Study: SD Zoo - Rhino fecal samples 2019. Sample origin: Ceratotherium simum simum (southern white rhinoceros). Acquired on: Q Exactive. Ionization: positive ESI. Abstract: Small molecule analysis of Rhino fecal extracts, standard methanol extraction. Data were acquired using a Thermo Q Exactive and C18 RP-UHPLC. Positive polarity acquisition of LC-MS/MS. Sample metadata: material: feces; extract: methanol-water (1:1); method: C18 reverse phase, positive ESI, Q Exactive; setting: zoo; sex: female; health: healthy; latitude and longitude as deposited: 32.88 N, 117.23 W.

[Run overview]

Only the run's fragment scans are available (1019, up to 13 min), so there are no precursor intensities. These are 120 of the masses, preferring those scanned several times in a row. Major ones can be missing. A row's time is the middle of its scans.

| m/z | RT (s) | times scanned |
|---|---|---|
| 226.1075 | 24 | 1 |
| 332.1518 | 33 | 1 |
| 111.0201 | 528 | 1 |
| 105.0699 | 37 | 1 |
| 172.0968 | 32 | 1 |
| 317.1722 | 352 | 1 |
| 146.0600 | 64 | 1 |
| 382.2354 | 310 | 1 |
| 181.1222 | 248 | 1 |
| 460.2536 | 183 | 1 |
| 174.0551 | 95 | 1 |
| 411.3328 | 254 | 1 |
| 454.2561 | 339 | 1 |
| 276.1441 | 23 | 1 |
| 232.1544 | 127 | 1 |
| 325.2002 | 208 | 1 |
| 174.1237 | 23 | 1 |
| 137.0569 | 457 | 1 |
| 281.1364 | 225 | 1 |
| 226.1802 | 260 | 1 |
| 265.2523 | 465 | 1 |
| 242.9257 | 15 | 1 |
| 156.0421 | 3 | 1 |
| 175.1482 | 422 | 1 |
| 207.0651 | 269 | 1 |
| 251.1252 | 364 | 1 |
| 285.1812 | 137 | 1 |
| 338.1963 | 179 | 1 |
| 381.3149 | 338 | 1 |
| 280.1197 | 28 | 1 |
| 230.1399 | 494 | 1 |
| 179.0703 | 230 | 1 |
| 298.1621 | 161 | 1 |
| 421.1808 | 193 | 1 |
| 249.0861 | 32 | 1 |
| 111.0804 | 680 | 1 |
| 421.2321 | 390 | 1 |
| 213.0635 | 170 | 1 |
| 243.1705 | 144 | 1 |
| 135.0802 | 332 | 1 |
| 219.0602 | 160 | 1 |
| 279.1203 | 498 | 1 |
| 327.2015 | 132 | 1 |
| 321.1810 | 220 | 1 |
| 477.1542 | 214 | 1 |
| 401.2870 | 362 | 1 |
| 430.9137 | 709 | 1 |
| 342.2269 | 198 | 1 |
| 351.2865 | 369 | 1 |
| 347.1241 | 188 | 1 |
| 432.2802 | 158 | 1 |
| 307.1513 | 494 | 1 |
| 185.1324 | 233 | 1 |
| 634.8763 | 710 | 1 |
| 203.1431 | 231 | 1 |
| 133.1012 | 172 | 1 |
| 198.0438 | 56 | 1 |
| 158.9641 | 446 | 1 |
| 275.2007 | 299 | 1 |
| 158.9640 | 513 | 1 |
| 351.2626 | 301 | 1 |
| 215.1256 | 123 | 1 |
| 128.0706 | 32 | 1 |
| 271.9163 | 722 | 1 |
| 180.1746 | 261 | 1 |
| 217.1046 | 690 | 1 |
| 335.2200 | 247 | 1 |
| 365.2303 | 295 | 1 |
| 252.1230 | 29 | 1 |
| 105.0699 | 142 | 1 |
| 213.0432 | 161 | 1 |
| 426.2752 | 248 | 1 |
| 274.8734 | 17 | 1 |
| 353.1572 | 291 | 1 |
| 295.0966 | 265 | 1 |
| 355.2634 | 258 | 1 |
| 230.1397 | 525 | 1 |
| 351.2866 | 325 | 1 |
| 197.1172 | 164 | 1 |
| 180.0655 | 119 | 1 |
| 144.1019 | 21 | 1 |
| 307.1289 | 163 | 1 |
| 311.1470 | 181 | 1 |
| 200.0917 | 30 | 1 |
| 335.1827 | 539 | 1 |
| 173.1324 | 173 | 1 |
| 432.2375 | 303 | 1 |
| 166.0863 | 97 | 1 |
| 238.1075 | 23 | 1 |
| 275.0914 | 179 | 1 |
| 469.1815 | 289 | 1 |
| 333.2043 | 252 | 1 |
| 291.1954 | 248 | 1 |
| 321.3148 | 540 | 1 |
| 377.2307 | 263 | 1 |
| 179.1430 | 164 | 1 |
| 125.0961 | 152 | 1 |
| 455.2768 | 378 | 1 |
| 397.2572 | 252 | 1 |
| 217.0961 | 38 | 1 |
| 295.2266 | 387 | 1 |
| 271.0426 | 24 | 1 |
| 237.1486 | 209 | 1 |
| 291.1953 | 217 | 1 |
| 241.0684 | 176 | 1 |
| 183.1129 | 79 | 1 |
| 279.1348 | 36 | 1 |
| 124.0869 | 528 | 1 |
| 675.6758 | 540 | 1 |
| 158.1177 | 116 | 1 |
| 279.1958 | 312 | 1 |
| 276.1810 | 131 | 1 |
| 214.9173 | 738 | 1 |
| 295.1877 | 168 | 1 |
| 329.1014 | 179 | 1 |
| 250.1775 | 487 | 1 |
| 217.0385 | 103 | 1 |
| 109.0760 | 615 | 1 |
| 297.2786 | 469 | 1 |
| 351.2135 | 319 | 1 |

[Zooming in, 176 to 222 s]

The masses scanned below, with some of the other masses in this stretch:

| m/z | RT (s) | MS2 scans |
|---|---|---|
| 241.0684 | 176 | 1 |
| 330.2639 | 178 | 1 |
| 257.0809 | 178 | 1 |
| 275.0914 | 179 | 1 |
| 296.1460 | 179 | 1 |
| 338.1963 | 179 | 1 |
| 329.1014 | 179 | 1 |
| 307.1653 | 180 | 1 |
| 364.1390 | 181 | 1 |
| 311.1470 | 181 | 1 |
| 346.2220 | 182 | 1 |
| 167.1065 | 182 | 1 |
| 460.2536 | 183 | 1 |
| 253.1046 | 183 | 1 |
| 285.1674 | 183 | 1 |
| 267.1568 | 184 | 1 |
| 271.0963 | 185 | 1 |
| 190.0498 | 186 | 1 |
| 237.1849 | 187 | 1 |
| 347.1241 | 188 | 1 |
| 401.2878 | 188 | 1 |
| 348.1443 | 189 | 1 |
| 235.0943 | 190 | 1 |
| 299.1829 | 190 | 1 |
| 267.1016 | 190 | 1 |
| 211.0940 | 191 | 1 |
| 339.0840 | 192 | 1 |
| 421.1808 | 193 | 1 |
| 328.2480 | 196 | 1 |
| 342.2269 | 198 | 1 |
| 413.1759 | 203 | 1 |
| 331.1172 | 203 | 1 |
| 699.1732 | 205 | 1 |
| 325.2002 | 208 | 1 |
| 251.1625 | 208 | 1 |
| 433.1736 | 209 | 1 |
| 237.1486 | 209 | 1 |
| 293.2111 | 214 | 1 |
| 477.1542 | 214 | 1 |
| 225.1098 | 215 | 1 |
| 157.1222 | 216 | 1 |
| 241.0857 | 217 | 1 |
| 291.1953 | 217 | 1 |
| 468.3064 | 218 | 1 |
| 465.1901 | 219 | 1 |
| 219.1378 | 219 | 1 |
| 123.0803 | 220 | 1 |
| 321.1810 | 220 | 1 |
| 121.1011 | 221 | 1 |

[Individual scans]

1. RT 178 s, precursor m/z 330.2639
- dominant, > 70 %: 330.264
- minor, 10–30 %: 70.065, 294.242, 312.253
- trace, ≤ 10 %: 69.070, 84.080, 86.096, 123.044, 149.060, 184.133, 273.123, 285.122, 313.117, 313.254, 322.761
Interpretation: Ion C18H36NO4+, likely [M+H]+ of C18H35NO4; structure open.
Peak formulas, by exact mass: 69.070: C5H9+; 70.065: C4H8N+; 84.080: C5H10N+; 86.096: C5H12N+; 123.044: C7H7O2+; 149.060: C9H9O2+; 184.133: C10H18NO2+; 294.242: C18H32NO2+ (2 H2O lost); 312.253: C18H34NO3+ (H2O lost); 330.264: precursor

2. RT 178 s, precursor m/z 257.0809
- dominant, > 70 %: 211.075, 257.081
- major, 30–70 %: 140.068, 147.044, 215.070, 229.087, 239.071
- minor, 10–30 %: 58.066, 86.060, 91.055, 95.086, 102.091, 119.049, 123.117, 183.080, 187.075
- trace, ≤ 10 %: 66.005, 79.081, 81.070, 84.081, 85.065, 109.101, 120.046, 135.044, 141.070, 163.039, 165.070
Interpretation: The ion is C15H13O4+.
Peak formulas, by exact mass: 91.055: C7H7+; 119.049: C8H7O+; 135.044: C8H7O2+; 147.044: C9H7O2+; 163.039: C9H7O3+ (C6H6O lost); 165.070: C13H9+ (C2H4O4 lost); 183.080: C13H11O+ (C2H2O3 lost); 187.075: C12H11O2+ (C3H2O2 lost); 211.075: C14H11O2+ (CH2O2 lost); 215.070: C13H11O3+ (C2H2O lost); 239.071: C15H11O3+ (H2O lost); 257.081: precursor

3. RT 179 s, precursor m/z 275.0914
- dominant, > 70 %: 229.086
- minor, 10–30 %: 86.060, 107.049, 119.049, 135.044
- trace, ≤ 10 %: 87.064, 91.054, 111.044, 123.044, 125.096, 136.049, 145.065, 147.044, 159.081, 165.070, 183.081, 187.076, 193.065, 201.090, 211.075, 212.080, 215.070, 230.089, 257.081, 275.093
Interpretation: Ion C15H15O5+, likely [M+H]+ of C15H14O5; structure open. Likely class: Stilbenes.
Peak formulas, by exact mass: 91.054: C7H7+; 107.049: C7H7O+; 119.049: C8H7O+; 135.044: C8H7O2+; 183.081: C13H11O+ (C2H4O4 lost); 211.075: C14H11O2+ (CH2O2 + H2O lost); 215.070: C13H11O3+ (C2H4O2 lost); 229.086: C14H13O3+ (CH2O2 lost); 257.081: C15H13O4+ (H2O lost); 275.093: precursor

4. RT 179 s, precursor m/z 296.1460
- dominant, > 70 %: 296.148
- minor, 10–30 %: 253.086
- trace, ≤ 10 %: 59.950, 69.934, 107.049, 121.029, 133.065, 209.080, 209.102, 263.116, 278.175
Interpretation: Best ion formula, uncertain: C13H23NNaO5+. This ion alone may not settle the call.

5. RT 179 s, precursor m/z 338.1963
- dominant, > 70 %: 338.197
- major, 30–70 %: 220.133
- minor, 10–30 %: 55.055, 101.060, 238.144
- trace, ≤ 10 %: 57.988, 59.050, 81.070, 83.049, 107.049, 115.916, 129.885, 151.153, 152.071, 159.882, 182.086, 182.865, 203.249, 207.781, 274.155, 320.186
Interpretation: The ion is C18H28NO5+.
Peak formulas, by exact mass: 55.055: C4H7+; 59.050: C3H7O+; 81.070: C6H9+; 83.049: C5H7O+; 101.060: C5H9O2+; 107.049: C7H7O+; 152.071: C8H10NO2+; 220.133: C13H18NO2+; 238.144: C13H20NO3+; 320.186: C18H26NO4+ (H2O lost); 338.197: precursor
Candidates for C18H27NO5 [M+H]+, with the chance of each: Neosarranicine, CC=C(C)C(=O)OC1CCN2CCC(COC(=O)C(=CC)CO)C12 10%; 3,6-tigloyloxy-7-hydroxytropane, CC=C(C)C(=O)OC1CC2C(O)C(OC(=O)C(C)=CC)C(C1)N2C 6%; other 84%

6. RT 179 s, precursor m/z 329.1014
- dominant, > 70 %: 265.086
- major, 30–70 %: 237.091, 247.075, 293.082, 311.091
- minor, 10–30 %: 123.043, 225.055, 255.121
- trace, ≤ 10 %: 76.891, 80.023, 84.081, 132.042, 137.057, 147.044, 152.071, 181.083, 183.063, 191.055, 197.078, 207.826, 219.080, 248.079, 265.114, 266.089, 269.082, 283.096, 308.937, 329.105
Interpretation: Ion C18H17O6+, likely [M+H]+ of C18H16O6; structure open.
Peak formulas, by exact mass: 147.044: C9H7O2+; 191.055: C7H11O6+; 219.080: C16H11O+; 225.055: C14H9O3+; 237.091: C16H13O2+ (C2H4O4 lost); 247.075: C17H11O2+; 265.086: C17H13O3+ (CH2O2 + H2O lost); 269.082: C16H13O4+ (C2H4O2 lost); 283.096: C17H15O4+ (CH2O2 lost); 293.082: C18H13O4+ (2 H2O lost); 311.091: C18H15O5+ (H2O lost); 329.105: precursor
Candidates for C18H16O6 [M+H]+, with the chance of each: Americanin D, O=CC=Cc1cc(O)c2c(c1)C(CO)C(c1ccc(O)c(O)c1)O2 7%; 2,4-bis(4-hydroxyphenyl)cyclobutane-1,3-dicarboxylic acid, O=C(O)C1C(c2ccc(O)cc2)C(C(=O)O)C1c1ccc(O)cc1 5%; 3,4-bis(2-hydroxyphenyl)cyclobutane-1,2-dicarboxylic acid, O=C(O)C1C(C(=O)O)C(c2ccccc2O)C1c1ccccc1O 4%; other 84%

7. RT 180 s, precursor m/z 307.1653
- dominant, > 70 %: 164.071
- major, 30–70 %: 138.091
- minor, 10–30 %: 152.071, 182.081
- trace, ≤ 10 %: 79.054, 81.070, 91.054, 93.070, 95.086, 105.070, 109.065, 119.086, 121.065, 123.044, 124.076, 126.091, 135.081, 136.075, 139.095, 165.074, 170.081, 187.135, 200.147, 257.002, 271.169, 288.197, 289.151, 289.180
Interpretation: The ion is C16H23N2O4+.
Peak formulas, by exact mass: 136.075: C8H10NO+; 138.091: C8H12NO+; 152.071: C8H10NO2+; 164.071: C9H10NO2+; 170.081: C8H12NO3+; 182.081: C9H12NO3+

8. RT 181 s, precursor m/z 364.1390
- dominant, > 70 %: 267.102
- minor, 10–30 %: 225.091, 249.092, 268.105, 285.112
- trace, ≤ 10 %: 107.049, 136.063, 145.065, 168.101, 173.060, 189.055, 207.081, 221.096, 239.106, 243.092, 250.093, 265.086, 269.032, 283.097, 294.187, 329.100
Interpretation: Ion C18H22NO7+, likely [M+NH4]+ of C18H18O7; structure open. This scan alone may not settle the call.
Peak formulas, by exact mass: 107.049: C7H7O+; 207.081: C15H11O+; 221.096: C16H13O+; 225.091: C15H13O2+; 249.092: C17H13O2+; 265.086: C17H13O3+; 267.102: C17H15O3+; 283.097: C17H15O4+; 285.112: C17H17O4+ (CH5NO3 lost)
Candidates for C18H18O7 [M+NH4]+, with the chance of each: Inumakilactone B, C=CC1OC(=O)C=C2C3(C)C4OC4C(O)C4(C)C(=O)OC(C43)C3OC213 10%; Icacenone, O=C1CC2C(CC3OC(=O)C4C3C23COC4(O)C(O)C3)c2occc21 3%; O=C(O)CCCC1=C(CCCC(=O)O)C(=O)c2c(O)cccc2C1=O 3%; other 84%

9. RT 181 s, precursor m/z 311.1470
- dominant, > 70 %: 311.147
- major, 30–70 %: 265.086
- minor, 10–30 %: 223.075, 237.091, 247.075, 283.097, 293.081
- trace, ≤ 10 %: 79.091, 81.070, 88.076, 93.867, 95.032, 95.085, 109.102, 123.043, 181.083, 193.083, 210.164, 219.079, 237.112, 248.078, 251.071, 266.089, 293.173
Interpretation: Best ion formula, uncertain: C14H24NaO6+. The call may need more than this one scan.

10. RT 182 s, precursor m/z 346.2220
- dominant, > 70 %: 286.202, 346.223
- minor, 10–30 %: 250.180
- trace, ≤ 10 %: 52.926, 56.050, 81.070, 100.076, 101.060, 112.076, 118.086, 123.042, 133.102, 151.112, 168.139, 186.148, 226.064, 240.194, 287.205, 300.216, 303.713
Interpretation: Ion C17H32NO6+, likely [M+H]+ of C17H31NO6; structure open.
Peak formulas, by exact mass: 81.070: C6H9+; 100.076: C5H10NO+; 101.060: C5H9O2+; 112.076: C6H10NO+; 151.112: C10H15O+; 186.148: C10H20NO2+; 250.180: C15H24NO2+; 286.202: C15H28NO4+ (C2H4O2 lost); 300.216: C16H30NO4+ (CH2O2 lost); 346.223: precursor

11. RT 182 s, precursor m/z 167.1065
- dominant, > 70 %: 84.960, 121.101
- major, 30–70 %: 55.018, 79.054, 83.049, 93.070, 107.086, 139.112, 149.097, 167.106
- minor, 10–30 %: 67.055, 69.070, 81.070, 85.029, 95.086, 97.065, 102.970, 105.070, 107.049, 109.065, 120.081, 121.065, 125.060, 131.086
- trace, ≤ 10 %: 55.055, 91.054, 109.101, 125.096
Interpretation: Neutral losses: H2O to 149.097, CO to 139.112, CH2O2 to 121.101, C2H4O2 to 107.086. Small ions: 149.097 C10H13O+, 139.112 C9H15O+, 125.096 C8H13O+, 125.060 C7H9O2+, 121.101 C9H13+, 121.065 C8H9O+, 120.081 C8H10N+, 109.065 C7H9O+, 107.086 C8H11+, 107.049 C7H7O+, 105.070 C8H9+, 97.065 C6H9O+, 95.086 C7H11+, 93.070 C7H9+, 91.054 C7H7+, 85.029 C4H5O2+, 83.049 C5H7O+, 81.070 C6H9+, 79.054 C6H7+, 69.070 C5H9+, 67.055 C5H7+, 55.055 C4H7+.

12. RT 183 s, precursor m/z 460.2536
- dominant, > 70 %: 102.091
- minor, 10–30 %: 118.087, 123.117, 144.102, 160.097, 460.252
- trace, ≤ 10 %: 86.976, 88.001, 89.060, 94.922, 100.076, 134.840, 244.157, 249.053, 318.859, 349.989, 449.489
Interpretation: Small ions: 160.097 C7H14NO3+, 144.102 C7H14NO2+, 123.117 C9H15+, 118.087 C5H12NO2+, 102.091 C5H12NO+, 100.076 C5H10NO+, 89.060 C4H9O2+.

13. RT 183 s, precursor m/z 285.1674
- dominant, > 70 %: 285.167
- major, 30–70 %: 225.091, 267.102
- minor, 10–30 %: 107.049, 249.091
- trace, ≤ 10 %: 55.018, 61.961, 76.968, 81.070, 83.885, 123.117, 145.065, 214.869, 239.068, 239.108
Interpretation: Small ions: 123.117 C9H15+, 81.070 C6H9+.

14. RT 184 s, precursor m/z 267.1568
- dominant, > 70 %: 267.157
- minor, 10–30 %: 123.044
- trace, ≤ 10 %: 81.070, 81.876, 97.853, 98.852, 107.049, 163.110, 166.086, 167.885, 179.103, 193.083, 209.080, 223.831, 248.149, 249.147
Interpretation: Ion C13H24NaO4+, likely [M+Na]+ of C13H24O4; structure open. This ion alone may not settle the call.
Peak formulas, by exact mass: 81.070: C6H9+; 107.049: C7H7O+; 123.044: C7H7O2+; 179.103: C9H16NaO2+ (C4H8O2 lost); 193.083: C9H14NaO3+ (C4H10O lost); 249.147: C13H22NaO3+ (H2O lost); 267.157: precursor

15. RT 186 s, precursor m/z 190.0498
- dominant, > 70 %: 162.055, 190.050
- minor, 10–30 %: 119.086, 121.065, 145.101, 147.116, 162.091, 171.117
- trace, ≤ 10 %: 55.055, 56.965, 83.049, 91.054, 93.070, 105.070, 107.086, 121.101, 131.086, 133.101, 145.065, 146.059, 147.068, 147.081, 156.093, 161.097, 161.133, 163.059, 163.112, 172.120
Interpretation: Ion C10H8NO3+, likely [M+H]+ of C10H7NO3; structure open.
Peak formulas, by exact mass: 91.054: C7H7+ (C3HNO3 lost); 146.059: C9H8NO+ (CO2 lost); 162.055: C9H8NO2+ (CO lost); 190.050: precursor
Candidates for C10H7NO3 [M+H]+, with the chance of each: Kynurenic acid, O=C(O)c1cc(=O)c2ccccc2[nH]1 35%; 8-hydroxy-2-quinolinecarboxylic acid, O=C(O)c1ccc2cccc(O)c2n1 5%; oxepino[4,5-b]pyridine-3-carboxylic acid, O=C(O)c1cnc2c(c1)C=COC=C2 3%; other 57%

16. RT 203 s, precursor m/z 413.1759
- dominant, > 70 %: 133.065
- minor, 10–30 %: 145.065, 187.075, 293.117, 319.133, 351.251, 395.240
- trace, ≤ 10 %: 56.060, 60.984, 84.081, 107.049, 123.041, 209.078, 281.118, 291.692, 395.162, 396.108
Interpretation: Small ions: 107.049 C7H7O+, 84.081 C5H10N+.

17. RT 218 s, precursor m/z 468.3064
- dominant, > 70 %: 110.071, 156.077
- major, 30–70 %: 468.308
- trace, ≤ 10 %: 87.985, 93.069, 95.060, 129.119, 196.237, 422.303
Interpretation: Ion C24H42N3O6+, likely [M+H]+ of C24H41N3O6; structure open.
Peak formulas, by exact mass: 93.069: C7H9+; 95.060: C5H7N2+; 110.071: C5H8N3+; 156.077: C6H10N3O2+; 468.308: precursor

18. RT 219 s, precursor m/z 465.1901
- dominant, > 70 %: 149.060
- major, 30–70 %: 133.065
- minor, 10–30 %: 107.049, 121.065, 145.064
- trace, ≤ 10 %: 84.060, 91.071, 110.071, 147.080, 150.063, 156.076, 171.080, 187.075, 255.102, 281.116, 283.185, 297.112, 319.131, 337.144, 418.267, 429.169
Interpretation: Best ion formula, uncertain: C27H29O7+.
Peak formulas, by exact mass: 107.049: C7H7O+; 121.065: C8H9O+; 133.065: C9H9O+; 145.064: C10H9O+; 149.060: C9H9O2+; 171.080: C12H11O+; 187.075: C12H11O2+; 255.102: C16H15O3+; 297.112: C18H17O4+; 337.144: C21H21O4+; 429.169: C27H25O5+ (2 H2O lost)

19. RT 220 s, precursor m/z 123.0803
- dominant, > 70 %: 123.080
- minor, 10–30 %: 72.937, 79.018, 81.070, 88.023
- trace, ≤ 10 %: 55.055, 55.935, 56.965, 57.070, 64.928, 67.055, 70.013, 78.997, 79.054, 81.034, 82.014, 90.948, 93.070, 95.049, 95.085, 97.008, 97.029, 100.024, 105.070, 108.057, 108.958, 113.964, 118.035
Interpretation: Ion C8H11O+, likely [M+H]+ of C8H10O; structure open.

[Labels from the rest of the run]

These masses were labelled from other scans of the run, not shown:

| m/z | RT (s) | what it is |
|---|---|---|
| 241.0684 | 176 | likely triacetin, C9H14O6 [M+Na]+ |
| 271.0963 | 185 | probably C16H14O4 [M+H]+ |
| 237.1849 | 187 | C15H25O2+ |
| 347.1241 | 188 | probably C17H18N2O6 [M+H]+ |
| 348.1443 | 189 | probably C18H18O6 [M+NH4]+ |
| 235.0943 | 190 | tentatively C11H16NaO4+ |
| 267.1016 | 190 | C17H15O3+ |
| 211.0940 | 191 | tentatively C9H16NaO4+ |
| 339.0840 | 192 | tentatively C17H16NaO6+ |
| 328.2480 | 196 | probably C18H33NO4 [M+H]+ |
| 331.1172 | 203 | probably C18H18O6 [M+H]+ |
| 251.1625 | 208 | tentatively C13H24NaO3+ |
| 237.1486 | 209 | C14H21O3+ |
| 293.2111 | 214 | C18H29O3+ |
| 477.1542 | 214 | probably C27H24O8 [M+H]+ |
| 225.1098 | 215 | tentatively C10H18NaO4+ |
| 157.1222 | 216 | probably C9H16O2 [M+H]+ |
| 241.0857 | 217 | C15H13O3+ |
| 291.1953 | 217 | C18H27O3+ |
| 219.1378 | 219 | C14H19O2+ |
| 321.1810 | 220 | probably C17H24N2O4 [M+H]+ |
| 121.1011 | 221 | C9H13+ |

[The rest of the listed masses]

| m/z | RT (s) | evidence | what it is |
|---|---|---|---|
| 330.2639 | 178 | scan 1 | probably C18H35NO4 [M+H]+ |
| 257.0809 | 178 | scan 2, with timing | probably [M+H-H2O]+ of the molecule that gives 275.0914 (C15H14O5) |
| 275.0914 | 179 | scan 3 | probably C15H14O5 [M+H]+ |
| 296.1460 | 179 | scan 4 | tentatively C13H23NNaO5+ |
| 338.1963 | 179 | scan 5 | C18H28NO5+ |
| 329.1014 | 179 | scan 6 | probably C18H16O6 [M+H]+ |
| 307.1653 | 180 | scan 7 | C16H23N2O4+ |
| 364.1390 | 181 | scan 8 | probably C18H18O7 [M+NH4]+ |
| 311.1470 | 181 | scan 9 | tentatively C14H24NaO6+ |
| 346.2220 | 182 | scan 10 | probably C17H31NO6 [M+H]+ |
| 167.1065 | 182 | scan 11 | unlabelled |
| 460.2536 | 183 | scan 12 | unlabelled |
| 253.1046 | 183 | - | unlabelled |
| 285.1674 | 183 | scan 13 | unlabelled |
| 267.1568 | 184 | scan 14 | probably C13H24O4 [M+Na]+ |
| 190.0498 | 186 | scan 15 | probably C10H7NO3 [M+H]+ |
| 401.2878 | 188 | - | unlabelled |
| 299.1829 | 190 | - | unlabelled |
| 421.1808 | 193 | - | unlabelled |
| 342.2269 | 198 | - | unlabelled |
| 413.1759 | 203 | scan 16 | unlabelled |
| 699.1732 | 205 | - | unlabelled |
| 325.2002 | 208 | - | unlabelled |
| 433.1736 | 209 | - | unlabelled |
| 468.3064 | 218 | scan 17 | probably C24H41N3O6 [M+H]+ |
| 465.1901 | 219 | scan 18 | tentatively C27H29O7+ |
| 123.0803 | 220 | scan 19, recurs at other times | probably C8H10O [M+H]+ (perhaps background, or a peak's tail) |

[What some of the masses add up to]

- At 179 s, 2 masses probably come from one molecule, C15H14O5: 275.0914 [M+H]+ and 257.0809 [M+H-H2O]+.